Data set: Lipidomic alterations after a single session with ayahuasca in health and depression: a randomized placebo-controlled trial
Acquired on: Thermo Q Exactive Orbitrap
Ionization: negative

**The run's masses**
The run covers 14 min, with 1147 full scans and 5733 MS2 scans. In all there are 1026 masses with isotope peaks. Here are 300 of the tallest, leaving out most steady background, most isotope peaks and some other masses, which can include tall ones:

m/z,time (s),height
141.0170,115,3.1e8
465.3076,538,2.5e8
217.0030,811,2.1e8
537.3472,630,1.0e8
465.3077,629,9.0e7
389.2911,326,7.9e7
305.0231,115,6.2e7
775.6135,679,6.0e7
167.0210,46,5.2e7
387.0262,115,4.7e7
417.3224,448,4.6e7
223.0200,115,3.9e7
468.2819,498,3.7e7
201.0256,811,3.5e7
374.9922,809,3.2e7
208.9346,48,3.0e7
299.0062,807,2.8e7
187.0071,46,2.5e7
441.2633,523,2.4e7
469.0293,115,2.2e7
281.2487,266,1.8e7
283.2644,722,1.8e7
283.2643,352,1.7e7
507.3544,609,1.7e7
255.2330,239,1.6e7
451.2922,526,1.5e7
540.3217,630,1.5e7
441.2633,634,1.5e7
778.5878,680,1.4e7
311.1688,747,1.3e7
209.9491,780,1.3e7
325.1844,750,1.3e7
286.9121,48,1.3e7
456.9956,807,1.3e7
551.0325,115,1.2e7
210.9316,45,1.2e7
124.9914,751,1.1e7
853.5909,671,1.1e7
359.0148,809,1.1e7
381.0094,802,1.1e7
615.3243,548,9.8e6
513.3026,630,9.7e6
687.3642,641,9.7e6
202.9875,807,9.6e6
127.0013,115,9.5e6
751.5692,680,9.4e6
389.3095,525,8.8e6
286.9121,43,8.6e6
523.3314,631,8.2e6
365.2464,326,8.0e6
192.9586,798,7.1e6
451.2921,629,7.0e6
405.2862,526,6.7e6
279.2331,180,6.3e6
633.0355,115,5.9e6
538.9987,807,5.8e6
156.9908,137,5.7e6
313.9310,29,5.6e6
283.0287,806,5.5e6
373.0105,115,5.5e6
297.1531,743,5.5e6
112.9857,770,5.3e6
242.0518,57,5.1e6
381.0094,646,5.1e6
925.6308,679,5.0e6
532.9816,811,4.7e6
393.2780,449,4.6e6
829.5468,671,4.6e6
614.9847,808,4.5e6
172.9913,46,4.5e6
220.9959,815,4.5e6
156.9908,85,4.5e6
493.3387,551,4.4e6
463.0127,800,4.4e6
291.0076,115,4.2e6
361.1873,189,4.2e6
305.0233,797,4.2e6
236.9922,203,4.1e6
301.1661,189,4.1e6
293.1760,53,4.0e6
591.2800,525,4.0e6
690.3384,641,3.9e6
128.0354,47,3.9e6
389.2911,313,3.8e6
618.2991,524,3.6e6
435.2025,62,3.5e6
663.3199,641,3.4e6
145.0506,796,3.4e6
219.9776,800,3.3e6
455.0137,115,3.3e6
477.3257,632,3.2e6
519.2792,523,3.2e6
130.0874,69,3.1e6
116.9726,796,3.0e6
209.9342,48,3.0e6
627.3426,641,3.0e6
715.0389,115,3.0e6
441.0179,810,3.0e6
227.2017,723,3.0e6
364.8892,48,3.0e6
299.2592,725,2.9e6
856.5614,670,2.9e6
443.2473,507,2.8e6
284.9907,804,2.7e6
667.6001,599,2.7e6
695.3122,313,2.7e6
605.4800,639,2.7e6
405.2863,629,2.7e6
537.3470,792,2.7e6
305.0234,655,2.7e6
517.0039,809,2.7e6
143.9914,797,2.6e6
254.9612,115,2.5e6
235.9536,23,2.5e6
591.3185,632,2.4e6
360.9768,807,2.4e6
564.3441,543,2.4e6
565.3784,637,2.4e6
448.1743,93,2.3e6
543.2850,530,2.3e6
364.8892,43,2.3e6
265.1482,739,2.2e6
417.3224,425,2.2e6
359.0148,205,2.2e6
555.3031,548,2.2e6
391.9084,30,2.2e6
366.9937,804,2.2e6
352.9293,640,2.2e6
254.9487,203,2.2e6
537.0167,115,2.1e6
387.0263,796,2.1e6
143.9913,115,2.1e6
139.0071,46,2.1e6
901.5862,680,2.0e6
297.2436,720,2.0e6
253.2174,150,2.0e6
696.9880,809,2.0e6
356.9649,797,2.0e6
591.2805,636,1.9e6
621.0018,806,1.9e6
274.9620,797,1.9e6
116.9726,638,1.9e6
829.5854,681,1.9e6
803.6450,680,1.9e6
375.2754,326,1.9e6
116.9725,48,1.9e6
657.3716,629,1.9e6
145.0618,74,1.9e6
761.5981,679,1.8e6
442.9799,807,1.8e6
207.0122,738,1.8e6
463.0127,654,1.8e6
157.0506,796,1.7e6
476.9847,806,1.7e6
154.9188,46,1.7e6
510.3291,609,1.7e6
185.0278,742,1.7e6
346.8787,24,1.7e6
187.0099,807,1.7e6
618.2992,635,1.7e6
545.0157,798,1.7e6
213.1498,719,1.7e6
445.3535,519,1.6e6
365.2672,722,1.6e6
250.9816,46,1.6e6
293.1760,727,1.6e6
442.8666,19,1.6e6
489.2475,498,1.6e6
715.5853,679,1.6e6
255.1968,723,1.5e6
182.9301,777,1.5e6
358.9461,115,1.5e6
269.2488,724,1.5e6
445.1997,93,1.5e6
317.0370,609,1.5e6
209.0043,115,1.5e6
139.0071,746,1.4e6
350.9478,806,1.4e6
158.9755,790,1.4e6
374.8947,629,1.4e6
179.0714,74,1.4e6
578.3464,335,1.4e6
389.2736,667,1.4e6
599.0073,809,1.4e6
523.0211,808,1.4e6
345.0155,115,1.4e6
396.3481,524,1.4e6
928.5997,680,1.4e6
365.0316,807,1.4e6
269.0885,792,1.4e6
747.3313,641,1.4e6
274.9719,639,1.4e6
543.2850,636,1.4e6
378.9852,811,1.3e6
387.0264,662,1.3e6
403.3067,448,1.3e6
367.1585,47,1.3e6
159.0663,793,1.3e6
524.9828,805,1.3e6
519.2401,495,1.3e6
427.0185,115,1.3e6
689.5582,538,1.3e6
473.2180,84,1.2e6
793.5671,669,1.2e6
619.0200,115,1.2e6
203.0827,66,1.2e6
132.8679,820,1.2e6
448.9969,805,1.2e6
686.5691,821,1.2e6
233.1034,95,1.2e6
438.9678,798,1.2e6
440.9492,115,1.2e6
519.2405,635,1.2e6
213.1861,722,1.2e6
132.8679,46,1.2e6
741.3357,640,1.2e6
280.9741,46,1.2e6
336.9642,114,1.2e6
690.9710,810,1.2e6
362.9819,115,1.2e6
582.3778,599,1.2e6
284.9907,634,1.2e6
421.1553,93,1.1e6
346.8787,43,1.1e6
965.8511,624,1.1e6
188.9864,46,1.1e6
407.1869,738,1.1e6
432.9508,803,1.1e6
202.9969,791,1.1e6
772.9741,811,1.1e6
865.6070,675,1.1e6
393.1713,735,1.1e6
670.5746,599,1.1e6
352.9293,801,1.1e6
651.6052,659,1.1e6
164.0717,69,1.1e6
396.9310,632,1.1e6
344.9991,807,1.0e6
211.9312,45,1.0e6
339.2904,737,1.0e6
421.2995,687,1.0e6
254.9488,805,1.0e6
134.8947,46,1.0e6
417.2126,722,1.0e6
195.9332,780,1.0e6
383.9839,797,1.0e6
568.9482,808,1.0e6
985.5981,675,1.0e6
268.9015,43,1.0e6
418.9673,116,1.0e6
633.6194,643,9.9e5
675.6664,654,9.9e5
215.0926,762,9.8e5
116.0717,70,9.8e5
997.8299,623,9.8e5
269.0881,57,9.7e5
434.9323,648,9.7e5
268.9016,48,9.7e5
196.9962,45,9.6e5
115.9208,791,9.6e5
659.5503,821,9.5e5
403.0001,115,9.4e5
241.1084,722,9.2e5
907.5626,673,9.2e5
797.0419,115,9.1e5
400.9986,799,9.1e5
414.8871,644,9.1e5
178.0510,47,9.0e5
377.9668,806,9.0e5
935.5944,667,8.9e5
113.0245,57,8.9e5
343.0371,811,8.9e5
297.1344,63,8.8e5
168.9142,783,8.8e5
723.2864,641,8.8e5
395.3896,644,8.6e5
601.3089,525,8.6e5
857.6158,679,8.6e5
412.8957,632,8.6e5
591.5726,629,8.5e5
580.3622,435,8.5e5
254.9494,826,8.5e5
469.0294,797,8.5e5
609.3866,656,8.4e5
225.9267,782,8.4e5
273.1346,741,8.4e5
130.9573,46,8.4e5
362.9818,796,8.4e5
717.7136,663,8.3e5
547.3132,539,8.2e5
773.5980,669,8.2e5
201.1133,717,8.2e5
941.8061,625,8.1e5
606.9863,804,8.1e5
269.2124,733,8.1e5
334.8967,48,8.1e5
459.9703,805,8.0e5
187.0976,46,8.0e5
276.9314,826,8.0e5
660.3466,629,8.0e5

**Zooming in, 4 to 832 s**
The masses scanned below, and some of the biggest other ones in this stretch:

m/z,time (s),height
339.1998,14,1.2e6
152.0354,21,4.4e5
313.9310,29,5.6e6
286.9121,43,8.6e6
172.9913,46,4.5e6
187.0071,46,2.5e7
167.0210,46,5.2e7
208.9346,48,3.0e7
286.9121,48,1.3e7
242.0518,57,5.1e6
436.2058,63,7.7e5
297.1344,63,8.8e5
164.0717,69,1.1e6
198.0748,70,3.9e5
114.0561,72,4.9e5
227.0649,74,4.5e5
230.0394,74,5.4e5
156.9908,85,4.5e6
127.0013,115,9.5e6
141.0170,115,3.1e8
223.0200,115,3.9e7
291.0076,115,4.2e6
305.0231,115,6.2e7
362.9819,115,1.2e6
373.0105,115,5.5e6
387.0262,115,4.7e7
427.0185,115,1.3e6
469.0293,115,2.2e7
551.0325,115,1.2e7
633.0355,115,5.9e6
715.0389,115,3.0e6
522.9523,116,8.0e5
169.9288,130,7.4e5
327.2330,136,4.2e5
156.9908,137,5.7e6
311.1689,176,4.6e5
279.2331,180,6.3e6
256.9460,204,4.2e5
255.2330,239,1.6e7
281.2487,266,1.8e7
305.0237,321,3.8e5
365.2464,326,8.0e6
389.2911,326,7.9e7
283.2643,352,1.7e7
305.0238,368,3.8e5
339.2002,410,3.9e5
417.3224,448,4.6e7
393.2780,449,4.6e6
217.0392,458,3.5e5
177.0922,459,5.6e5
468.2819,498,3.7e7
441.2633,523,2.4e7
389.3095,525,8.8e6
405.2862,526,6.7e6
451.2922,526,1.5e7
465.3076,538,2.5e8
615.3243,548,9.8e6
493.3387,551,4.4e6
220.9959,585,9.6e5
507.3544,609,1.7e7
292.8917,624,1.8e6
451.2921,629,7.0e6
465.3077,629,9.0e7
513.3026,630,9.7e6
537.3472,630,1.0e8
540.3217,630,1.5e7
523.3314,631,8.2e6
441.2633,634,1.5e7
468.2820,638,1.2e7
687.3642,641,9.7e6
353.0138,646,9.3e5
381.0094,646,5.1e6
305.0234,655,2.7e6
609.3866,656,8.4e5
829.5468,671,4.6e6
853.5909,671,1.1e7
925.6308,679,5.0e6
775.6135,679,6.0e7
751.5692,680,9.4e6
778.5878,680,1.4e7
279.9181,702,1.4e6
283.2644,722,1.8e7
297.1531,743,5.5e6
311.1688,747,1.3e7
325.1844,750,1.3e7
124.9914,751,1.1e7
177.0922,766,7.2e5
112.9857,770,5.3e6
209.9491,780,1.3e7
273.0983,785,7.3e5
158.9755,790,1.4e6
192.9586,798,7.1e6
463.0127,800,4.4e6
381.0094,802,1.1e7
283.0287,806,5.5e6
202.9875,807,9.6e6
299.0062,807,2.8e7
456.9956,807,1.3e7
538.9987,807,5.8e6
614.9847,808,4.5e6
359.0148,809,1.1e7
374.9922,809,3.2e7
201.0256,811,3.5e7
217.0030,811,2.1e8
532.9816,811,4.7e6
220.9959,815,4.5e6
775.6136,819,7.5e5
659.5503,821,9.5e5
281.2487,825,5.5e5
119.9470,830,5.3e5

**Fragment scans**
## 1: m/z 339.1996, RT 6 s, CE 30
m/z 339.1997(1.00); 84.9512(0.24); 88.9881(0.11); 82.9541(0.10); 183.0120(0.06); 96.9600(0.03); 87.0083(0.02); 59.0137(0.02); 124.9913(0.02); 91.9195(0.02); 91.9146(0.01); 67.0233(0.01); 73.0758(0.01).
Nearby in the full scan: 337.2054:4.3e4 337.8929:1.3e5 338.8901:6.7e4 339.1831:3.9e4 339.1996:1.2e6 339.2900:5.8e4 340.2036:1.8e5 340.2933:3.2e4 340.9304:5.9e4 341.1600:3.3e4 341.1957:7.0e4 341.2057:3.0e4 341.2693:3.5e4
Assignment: By mass alone: 87.0083 C3H3O3-, 59.0137 C2H3O2-.

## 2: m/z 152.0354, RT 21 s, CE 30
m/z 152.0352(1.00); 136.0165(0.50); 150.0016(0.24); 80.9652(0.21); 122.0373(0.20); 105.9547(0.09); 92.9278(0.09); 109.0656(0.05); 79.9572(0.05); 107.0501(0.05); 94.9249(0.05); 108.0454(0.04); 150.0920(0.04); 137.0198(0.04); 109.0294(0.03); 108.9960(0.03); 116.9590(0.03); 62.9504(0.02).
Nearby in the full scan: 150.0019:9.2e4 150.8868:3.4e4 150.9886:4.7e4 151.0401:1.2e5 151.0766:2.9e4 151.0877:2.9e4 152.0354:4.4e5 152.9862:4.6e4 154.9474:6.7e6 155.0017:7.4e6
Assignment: C7H6NO3-; most likely C7H7NO3 as [M-H]-. No structure assigned.

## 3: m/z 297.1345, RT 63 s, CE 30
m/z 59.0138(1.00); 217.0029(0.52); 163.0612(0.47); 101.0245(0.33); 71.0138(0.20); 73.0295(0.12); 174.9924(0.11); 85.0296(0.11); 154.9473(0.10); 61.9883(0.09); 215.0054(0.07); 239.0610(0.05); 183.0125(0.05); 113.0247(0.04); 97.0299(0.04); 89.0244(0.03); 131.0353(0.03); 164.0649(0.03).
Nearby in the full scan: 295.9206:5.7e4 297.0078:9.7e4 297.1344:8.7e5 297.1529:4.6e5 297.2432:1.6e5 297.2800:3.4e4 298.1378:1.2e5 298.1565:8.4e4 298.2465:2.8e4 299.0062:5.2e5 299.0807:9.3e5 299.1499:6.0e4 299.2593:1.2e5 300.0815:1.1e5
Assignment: C15H21O6-; most likely C15H22O6 as [M-H]-. No structure assigned. Estimated probability 0.86.
Peak formulas, by exact mass: 59.0138 C2H3O2-; 71.0138 C3H3O2-; 73.0295 C3H5O2-; 85.0296 C4H5O2-; 101.0245 C4H5O3-; 113.0247 C5H5O3-; 163.0612 C6H11O5-
Chance of each structure for C15H22O6 [M-H]-: Phenethyl 4'-O-methylglucoside, COC1C(CO)OC(OCCc2ccccc2)C(O)C1O, p=0.07; Cc1ccc(C2OC(CO)C(O)C(C(O)CO)O2)cc1C, p=0.06; 2-[2-(4-methoxyphenyl)ethoxy]-6-methyloxane-3,4,5-triol, COc1ccc(CCOC2OC(C)C(O)C(O)C2O)cc1, p=0.04; none of these, p=0.83

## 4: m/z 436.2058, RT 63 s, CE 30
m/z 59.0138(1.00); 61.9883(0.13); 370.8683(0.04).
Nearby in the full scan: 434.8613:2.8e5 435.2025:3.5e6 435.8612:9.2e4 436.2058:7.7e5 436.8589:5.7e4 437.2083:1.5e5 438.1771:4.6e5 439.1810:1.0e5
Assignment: Ion formula probably C23H31O8-. The selected precursor is its M+1 isotope peak. Estimated probability 0.89.

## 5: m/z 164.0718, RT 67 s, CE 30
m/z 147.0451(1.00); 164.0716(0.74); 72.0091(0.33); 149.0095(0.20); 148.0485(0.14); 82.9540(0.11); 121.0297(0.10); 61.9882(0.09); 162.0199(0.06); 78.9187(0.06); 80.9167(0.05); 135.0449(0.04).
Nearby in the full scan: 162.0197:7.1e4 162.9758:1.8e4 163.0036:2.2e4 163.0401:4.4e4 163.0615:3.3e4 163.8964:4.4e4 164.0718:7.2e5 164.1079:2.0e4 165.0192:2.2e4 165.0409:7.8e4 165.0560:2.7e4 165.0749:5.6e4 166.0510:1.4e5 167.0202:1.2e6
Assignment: [M-H]- of C9H11NO2, probably Phenylalanine, NC(Cc1ccccc1)C(=O)O. Estimated probability 0.88. Class: Carboxylic acids and derivatives.
Peak formulas, by exact mass: 72.0091 C2H2NO2-; 121.0297 C7H5O2-; 147.0451 C9H7O2-; 164.0716 C9H10NO2- precursor
Chance of each structure for C9H11NO2 [M-H]-: Phenylalanine, NC(Cc1ccccc1)C(=O)O, p=0.88; none of these, p=0.12

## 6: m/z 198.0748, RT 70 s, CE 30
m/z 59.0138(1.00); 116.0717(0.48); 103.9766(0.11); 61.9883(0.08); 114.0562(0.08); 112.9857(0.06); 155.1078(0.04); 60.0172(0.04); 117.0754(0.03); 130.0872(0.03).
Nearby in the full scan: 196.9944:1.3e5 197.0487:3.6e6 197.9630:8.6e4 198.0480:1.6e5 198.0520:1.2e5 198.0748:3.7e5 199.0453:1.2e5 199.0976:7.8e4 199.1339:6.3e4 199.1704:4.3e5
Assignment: C7H13NNaO4-; most likely C6H13NO2 as [M-H+HCOONa]-. No structure assigned. Estimated probability 0.81. Class: Carboxylic acids and derivatives. Another ion of the same compound would help confirm this.
Peak formulas, by exact mass: 59.0138 C2H3O2-; 112.9857 C2H2NaO4-; 114.0562 C5H8NO2-; 116.0717 C5H10NO2-

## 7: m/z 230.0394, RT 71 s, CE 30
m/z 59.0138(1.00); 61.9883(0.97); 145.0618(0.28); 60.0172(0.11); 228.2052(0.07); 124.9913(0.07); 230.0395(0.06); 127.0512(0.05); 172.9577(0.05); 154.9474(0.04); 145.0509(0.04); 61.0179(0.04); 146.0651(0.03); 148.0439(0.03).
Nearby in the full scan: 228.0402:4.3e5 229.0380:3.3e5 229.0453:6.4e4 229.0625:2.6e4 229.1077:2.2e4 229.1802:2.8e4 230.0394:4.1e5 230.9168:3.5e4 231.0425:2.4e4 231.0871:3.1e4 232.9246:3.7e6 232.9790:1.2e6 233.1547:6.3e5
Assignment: No annotation.

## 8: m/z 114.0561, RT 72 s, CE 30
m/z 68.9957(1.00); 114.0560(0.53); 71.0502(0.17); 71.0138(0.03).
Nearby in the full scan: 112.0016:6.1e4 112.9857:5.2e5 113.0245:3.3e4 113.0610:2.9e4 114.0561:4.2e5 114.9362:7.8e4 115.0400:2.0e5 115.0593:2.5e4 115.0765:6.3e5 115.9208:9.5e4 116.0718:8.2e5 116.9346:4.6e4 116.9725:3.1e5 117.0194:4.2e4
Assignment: C5H8NO2-; most likely C5H9NO2 as [M-H]-. No structure assigned. Much of the strong signal is not assigned to this ion.

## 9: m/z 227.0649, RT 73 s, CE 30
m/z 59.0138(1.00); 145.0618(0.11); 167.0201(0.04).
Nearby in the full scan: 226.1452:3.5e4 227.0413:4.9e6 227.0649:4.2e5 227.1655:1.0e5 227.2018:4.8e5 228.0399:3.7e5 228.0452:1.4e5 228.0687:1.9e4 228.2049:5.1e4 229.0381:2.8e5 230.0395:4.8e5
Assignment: By mass alone: 145.0618 C5H9N2O3-, 59.0138 C2H3O2-. The spectrum may be mixed.

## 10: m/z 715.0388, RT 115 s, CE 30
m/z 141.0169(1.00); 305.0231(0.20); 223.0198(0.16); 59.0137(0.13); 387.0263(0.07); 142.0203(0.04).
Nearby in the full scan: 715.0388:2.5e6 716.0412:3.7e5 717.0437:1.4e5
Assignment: Likely salt cluster ion: C18H27O18Na8-. Estimated probability 0.56.

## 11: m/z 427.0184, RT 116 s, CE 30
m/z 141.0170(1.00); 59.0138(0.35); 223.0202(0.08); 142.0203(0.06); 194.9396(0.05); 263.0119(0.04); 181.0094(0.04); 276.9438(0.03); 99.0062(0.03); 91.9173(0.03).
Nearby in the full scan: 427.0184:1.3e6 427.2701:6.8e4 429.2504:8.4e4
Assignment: Likely salt cluster ion: C10H16O11Na5-. Estimated probability 0.88.

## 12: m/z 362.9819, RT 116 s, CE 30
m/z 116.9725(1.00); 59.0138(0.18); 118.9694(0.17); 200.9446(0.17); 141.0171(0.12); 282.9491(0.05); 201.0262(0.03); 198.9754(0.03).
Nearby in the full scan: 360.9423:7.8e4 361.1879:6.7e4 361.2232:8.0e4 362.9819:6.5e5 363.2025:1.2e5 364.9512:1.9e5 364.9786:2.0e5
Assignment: Reads as inorganic or metal-containing ion. Estimated probability 0.80.

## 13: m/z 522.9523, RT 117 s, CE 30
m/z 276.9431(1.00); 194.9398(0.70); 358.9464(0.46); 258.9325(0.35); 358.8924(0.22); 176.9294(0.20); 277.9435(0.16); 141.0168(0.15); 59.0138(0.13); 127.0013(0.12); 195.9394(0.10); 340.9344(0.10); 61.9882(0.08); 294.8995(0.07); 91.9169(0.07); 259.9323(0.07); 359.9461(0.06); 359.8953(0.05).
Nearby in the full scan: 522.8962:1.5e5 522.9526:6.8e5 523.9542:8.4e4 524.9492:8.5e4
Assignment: Reads as inorganic or metal-containing ion. Estimated probability 0.80.

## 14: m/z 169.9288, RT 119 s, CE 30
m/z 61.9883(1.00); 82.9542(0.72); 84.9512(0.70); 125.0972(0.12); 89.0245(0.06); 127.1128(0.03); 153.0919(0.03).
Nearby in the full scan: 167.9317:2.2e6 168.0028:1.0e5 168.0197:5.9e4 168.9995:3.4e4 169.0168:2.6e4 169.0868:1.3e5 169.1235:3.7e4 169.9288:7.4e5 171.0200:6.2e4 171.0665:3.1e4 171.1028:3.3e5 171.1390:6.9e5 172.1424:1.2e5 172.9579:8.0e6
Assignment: Unassigned.

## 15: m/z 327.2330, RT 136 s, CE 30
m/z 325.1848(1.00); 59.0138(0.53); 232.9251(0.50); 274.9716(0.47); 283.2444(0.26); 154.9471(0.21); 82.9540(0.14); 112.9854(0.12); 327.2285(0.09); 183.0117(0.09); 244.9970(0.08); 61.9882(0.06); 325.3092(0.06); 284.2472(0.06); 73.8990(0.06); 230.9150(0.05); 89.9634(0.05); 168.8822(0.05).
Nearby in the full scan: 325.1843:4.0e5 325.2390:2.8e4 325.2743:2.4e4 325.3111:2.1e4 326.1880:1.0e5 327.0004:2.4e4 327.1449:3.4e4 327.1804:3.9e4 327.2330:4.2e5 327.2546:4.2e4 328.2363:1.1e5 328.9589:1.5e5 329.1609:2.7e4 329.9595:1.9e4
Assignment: Ion formula probably C22H31O2-. Much of the strong signal is not assigned to this ion.

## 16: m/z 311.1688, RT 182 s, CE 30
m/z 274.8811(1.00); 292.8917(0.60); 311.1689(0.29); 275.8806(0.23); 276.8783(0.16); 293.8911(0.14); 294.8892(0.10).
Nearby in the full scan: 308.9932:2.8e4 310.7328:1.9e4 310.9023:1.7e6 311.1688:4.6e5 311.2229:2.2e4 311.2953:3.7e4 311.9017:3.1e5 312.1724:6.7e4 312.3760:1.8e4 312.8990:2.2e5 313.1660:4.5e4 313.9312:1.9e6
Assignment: C17H27O3S-; most likely C17H28O3S as [M-H]-. No structure assigned. Much of the strong signal is not assigned to this ion. The spectrum may be mixed.

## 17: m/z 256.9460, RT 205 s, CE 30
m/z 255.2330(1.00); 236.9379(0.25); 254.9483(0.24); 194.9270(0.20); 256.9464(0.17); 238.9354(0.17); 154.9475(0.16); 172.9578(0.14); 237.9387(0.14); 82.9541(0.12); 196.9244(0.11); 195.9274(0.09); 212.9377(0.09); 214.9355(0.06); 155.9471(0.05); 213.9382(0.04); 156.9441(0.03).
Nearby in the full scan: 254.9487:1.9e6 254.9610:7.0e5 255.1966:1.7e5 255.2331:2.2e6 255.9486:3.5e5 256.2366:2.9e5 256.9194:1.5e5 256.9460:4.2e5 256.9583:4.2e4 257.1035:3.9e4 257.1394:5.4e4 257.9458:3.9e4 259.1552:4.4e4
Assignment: Reads as inorganic or metal-containing ion. Estimated probability 0.80. The spectrum may be mixed.

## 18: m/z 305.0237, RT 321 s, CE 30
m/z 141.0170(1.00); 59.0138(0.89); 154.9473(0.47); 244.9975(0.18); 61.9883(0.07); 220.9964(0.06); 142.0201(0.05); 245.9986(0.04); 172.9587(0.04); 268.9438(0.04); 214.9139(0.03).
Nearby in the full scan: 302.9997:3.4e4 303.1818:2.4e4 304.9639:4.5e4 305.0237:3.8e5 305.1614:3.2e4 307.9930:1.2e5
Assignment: Likely salt cluster ion: C8H12O8Na3-. Estimated probability 0.97.

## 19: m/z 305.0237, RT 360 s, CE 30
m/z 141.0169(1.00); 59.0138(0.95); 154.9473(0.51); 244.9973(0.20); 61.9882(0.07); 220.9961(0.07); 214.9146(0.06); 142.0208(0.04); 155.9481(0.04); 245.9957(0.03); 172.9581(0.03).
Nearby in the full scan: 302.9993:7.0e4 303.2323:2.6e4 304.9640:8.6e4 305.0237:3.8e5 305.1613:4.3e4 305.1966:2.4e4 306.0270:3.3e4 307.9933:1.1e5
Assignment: Likely salt cluster ion: C8H12O8Na3-. Estimated probability 0.97.

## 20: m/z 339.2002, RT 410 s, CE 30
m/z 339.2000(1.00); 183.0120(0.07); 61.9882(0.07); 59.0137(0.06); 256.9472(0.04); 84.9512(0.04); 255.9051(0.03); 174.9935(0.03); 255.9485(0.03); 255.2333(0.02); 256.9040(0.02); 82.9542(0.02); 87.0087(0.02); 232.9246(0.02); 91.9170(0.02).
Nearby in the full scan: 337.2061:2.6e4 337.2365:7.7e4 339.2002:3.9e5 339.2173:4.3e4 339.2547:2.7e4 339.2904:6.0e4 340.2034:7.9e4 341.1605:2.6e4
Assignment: By mass alone: 87.0087 C3H3O3-, 59.0137 C2H3O2-.

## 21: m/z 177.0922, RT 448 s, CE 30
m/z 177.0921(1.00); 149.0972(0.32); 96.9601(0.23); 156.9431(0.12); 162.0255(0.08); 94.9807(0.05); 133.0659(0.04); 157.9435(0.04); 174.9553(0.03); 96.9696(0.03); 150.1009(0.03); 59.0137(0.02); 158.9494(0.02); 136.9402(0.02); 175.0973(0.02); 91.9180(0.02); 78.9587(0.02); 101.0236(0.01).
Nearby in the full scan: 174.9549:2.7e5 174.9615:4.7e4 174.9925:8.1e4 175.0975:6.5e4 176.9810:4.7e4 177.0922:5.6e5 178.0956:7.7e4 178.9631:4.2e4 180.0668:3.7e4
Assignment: C11H13O2-; most likely C11H14O2 as [M-H]-. No structure assigned.

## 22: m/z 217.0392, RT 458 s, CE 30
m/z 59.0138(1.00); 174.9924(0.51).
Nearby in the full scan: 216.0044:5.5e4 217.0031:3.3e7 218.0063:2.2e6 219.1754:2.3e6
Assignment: Losses from the precursor: C3H6 to 174.9924. By mass alone: 59.0138 C2H3O2-. The spectrum may be mixed.

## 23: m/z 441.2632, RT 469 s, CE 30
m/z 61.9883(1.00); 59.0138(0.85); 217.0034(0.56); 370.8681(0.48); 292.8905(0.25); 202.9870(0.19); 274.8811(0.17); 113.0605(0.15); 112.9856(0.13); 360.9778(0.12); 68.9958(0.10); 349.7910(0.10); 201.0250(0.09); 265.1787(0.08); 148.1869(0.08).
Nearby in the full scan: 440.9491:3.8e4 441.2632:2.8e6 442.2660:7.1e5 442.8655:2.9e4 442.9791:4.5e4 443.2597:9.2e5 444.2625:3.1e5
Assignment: By mass alone: 113.0605 C6H9O2-, 59.0138 C2H3O2-.

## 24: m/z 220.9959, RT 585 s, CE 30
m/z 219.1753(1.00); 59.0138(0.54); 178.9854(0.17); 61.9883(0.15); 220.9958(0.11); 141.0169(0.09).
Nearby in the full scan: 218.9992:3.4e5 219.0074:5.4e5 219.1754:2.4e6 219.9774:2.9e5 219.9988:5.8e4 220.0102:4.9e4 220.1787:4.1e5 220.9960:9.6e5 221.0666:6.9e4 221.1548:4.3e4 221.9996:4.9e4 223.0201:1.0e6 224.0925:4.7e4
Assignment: Losses from the precursor: C2H2O to 178.9854. By mass alone: 59.0138 C2H3O2-.

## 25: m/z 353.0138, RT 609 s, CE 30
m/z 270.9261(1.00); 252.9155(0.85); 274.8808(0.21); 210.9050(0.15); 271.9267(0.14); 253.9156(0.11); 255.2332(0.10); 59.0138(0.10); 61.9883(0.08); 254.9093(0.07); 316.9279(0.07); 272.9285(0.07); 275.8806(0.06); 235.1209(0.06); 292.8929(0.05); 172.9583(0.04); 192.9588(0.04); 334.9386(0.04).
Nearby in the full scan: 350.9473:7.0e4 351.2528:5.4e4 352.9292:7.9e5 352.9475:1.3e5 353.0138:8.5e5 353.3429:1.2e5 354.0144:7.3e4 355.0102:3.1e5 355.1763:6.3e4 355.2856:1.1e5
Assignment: Reads as inorganic or metal-containing ion. Estimated probability 0.80. The spectrum may be mixed.

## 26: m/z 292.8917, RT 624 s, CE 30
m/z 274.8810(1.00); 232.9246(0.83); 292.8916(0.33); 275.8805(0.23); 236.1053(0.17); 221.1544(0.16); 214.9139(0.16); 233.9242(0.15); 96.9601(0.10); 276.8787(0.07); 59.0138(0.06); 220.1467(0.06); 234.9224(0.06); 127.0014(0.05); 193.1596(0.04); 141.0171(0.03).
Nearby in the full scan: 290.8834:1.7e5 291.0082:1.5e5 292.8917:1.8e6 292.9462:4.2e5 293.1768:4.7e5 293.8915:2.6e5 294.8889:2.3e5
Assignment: Reads as inorganic or metal-containing ion. Estimated probability 0.80.

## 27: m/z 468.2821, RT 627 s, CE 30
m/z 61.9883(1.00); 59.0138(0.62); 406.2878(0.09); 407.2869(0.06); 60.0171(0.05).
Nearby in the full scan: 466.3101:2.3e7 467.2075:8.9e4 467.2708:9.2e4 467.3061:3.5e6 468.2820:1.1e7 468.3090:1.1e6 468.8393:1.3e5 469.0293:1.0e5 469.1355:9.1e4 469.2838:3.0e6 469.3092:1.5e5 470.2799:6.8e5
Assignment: Tentative formulas, best first: C21H42NO10-, score 0.66. By mass alone: 59.0138 C2H3O2-.

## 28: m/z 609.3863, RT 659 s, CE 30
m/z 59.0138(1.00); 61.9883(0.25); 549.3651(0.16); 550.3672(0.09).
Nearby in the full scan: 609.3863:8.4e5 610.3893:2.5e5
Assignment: Ion formula probably C30H57O12-. Estimated probability 0.64.
Peak formulas, by exact mass: 59.0138 C2H3O2-; 549.3651 C28H53O10-

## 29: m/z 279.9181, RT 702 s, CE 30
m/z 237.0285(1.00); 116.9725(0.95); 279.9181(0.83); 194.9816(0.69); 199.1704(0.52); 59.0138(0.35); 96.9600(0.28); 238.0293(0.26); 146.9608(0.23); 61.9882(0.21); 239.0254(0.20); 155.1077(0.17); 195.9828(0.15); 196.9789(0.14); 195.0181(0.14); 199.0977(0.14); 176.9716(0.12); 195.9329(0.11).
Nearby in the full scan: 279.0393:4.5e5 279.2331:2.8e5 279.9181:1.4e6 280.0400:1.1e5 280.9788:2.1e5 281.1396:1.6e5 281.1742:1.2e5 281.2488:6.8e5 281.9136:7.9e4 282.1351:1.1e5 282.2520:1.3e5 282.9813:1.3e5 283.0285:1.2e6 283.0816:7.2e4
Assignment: Composition C2F6NO4S2-; not identified further. Much of the strong signal is not assigned to this ion.

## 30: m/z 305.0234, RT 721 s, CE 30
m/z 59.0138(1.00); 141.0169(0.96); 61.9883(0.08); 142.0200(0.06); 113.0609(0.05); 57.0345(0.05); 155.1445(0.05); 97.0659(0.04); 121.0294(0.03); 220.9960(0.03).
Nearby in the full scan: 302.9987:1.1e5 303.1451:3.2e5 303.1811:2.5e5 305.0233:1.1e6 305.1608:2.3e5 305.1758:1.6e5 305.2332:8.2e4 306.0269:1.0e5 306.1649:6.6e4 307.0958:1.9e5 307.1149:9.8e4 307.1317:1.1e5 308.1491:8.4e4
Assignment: Likely salt cluster ion: C8H12O8Na3-. Estimated probability 0.97.

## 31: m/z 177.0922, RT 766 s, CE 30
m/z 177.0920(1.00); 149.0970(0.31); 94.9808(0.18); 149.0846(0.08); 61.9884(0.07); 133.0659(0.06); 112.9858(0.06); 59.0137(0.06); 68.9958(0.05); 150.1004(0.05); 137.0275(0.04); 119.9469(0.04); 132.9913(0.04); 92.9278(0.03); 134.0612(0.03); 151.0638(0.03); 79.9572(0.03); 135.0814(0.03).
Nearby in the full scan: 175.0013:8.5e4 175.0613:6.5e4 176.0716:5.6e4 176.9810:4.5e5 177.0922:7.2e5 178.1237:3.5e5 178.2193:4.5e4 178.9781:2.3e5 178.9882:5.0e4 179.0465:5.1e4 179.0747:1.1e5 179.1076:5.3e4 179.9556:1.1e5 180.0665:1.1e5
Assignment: Composition C11H13O2-; not identified further.

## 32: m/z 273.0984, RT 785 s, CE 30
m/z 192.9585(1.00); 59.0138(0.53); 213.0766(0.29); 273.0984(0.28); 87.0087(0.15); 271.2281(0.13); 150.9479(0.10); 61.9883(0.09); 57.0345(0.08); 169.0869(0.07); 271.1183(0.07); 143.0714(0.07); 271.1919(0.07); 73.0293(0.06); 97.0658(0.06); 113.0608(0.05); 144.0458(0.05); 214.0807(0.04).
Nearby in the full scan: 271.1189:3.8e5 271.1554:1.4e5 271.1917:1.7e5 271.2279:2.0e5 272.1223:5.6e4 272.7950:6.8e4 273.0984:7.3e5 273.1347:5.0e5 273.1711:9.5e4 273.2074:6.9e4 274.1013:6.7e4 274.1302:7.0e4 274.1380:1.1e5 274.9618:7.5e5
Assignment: Ion formula probably C12H17O7-.

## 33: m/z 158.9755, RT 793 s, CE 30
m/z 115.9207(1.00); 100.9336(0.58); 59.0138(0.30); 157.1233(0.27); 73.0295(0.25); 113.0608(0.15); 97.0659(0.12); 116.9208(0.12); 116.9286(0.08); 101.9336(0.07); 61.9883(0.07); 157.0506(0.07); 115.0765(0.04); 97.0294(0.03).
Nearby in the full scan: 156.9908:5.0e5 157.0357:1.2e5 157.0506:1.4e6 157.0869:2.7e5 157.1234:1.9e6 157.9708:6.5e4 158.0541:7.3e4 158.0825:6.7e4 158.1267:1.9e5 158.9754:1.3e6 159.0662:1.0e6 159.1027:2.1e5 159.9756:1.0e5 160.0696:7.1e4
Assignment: Reads as inorganic or metal-containing ion. Estimated probability 0.80.

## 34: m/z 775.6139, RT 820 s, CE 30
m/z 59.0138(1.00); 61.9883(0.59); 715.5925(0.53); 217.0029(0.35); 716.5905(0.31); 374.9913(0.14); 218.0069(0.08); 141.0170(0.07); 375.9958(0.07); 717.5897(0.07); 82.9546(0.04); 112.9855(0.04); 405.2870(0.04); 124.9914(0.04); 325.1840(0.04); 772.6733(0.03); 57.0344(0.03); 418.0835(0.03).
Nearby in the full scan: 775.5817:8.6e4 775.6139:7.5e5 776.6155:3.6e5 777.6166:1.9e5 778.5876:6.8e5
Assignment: Losses from the precursor: C2H4O2 to 715.5925. By mass alone: 59.0138 C2H3O2-.

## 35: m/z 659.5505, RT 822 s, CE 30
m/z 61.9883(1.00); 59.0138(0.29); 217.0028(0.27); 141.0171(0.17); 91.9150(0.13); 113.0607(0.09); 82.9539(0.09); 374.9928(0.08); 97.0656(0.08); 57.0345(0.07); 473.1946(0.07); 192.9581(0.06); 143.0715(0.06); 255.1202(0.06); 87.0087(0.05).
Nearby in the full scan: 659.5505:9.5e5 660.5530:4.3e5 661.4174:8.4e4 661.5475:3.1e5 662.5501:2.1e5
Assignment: Tentative formulas, best first: C37H76N2O5P-, score 0.30. By mass alone: 143.0715 C7H11O3-, 113.0607 C6H9O2-, 97.0656 C6H9O-, 87.0087 C3H3O3-, 59.0138 C2H3O2-, 57.0345 C3H5O-.

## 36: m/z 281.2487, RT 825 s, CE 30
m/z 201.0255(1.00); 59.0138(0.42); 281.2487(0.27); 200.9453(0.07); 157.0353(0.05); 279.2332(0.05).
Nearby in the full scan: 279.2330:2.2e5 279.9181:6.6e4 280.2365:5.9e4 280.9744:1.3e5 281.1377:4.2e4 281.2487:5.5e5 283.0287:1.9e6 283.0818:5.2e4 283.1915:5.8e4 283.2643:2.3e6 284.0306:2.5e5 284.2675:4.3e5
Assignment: Ion formula probably C18H33O2-. Much of the strong signal is not assigned to this ion.

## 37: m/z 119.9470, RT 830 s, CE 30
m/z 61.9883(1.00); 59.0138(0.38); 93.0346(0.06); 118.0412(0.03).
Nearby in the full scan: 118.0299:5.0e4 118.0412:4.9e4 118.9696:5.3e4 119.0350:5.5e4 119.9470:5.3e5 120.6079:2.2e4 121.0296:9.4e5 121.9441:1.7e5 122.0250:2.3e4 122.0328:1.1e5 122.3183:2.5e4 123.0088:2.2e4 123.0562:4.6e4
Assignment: Unassigned.

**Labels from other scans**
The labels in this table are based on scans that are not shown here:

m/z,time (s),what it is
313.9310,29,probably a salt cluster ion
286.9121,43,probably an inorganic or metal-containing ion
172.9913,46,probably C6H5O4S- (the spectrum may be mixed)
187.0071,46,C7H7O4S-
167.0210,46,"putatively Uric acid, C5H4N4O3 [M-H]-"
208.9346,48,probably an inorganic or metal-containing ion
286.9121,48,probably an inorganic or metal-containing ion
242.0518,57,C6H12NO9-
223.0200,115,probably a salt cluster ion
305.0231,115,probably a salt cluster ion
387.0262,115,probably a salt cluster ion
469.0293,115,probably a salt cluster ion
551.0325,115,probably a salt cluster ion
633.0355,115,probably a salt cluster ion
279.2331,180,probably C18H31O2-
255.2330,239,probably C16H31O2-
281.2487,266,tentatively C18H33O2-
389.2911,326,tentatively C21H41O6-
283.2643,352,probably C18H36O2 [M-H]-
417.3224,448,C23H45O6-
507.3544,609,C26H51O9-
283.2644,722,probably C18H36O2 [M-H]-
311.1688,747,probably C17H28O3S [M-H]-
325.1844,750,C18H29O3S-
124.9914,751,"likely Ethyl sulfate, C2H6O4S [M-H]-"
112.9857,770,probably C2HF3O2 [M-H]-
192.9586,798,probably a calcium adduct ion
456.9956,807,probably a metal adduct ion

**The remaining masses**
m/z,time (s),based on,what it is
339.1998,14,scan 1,not assigned
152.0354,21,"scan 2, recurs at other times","probably C7H7NO3 [M-H]- (perhaps background, or a peak's tail)"
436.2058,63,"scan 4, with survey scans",probably an isotope peak of 435.2025
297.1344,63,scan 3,probably C15H22O6 [M-H]-
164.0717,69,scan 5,"likely Phenylalanine, C9H11NO2 [M-H]-"
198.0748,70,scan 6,probably C6H13NO2 [M-H+HCOONa]-
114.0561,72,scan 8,probably C5H9NO2 [M-H]- (the spectrum may be mixed)
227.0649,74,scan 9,not assigned
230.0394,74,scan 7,not assigned
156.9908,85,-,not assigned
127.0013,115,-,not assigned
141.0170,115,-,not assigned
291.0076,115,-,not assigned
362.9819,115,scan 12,probably an inorganic or metal-containing ion
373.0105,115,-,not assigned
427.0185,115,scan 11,probably a salt cluster ion
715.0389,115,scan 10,probably a salt cluster ion
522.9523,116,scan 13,probably an inorganic or metal-containing ion
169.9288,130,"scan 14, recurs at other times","not assigned (perhaps background, or a peak's tail)"
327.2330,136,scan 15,tentatively C22H31O2- (the spectrum may be mixed)
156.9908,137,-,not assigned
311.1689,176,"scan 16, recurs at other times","probably C17H28O3S [M-H]- (the spectrum may be mixed) (perhaps background, or a peak's tail)"
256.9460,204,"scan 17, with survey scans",probably an isotope peak of 254.9487
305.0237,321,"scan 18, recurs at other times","probably a salt cluster ion (perhaps background, or a peak's tail)"
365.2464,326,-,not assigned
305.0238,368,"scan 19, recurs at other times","probably a salt cluster ion (perhaps background, or a peak's tail)"
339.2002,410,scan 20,not assigned
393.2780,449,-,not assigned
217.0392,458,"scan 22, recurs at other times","not assigned (perhaps background, or a peak's tail)"
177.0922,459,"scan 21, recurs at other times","probably C11H14O2 [M-H]- (perhaps background, or a peak's tail)"
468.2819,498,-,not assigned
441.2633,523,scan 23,not assigned
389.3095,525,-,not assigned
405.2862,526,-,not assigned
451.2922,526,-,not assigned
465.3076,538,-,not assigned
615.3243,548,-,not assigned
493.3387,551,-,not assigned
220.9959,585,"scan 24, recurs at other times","not assigned (perhaps background, or a peak's tail)"
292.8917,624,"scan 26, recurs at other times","probably an inorganic or metal-containing ion (perhaps background, or a peak's tail)"
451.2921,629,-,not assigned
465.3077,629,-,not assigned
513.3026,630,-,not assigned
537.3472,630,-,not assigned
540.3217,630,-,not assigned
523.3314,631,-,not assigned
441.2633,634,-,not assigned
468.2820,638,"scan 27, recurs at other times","not assigned (perhaps background, or a peak's tail)"
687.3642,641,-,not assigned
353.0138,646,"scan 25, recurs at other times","probably an inorganic or metal-containing ion (perhaps background, or a peak's tail)"
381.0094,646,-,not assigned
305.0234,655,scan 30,probably a salt cluster ion
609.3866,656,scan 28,tentatively C30H57O12-
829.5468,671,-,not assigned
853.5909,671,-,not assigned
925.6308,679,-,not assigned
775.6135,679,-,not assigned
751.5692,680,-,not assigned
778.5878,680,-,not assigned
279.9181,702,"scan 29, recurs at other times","probably C2F6NO4S2- (the spectrum may be mixed) (perhaps background, or a peak's tail)"
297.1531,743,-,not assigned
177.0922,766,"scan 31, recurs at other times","probably C11H13O2- (perhaps background, or a peak's tail)"
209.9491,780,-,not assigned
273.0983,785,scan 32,tentatively C12H17O7-
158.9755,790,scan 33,probably an inorganic or metal-containing ion
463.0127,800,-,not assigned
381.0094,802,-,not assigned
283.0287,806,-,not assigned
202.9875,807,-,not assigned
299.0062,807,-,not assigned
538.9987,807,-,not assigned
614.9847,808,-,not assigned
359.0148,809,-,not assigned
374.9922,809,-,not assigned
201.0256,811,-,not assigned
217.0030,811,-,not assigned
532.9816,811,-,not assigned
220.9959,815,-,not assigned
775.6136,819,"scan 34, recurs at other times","not assigned (perhaps background, or a peak's tail)"
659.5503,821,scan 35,not assigned
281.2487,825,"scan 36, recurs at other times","tentatively C18H33O2- (the spectrum may be mixed) (perhaps background, or a peak's tail)"
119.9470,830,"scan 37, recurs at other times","not assigned (perhaps background, or a peak's tail)"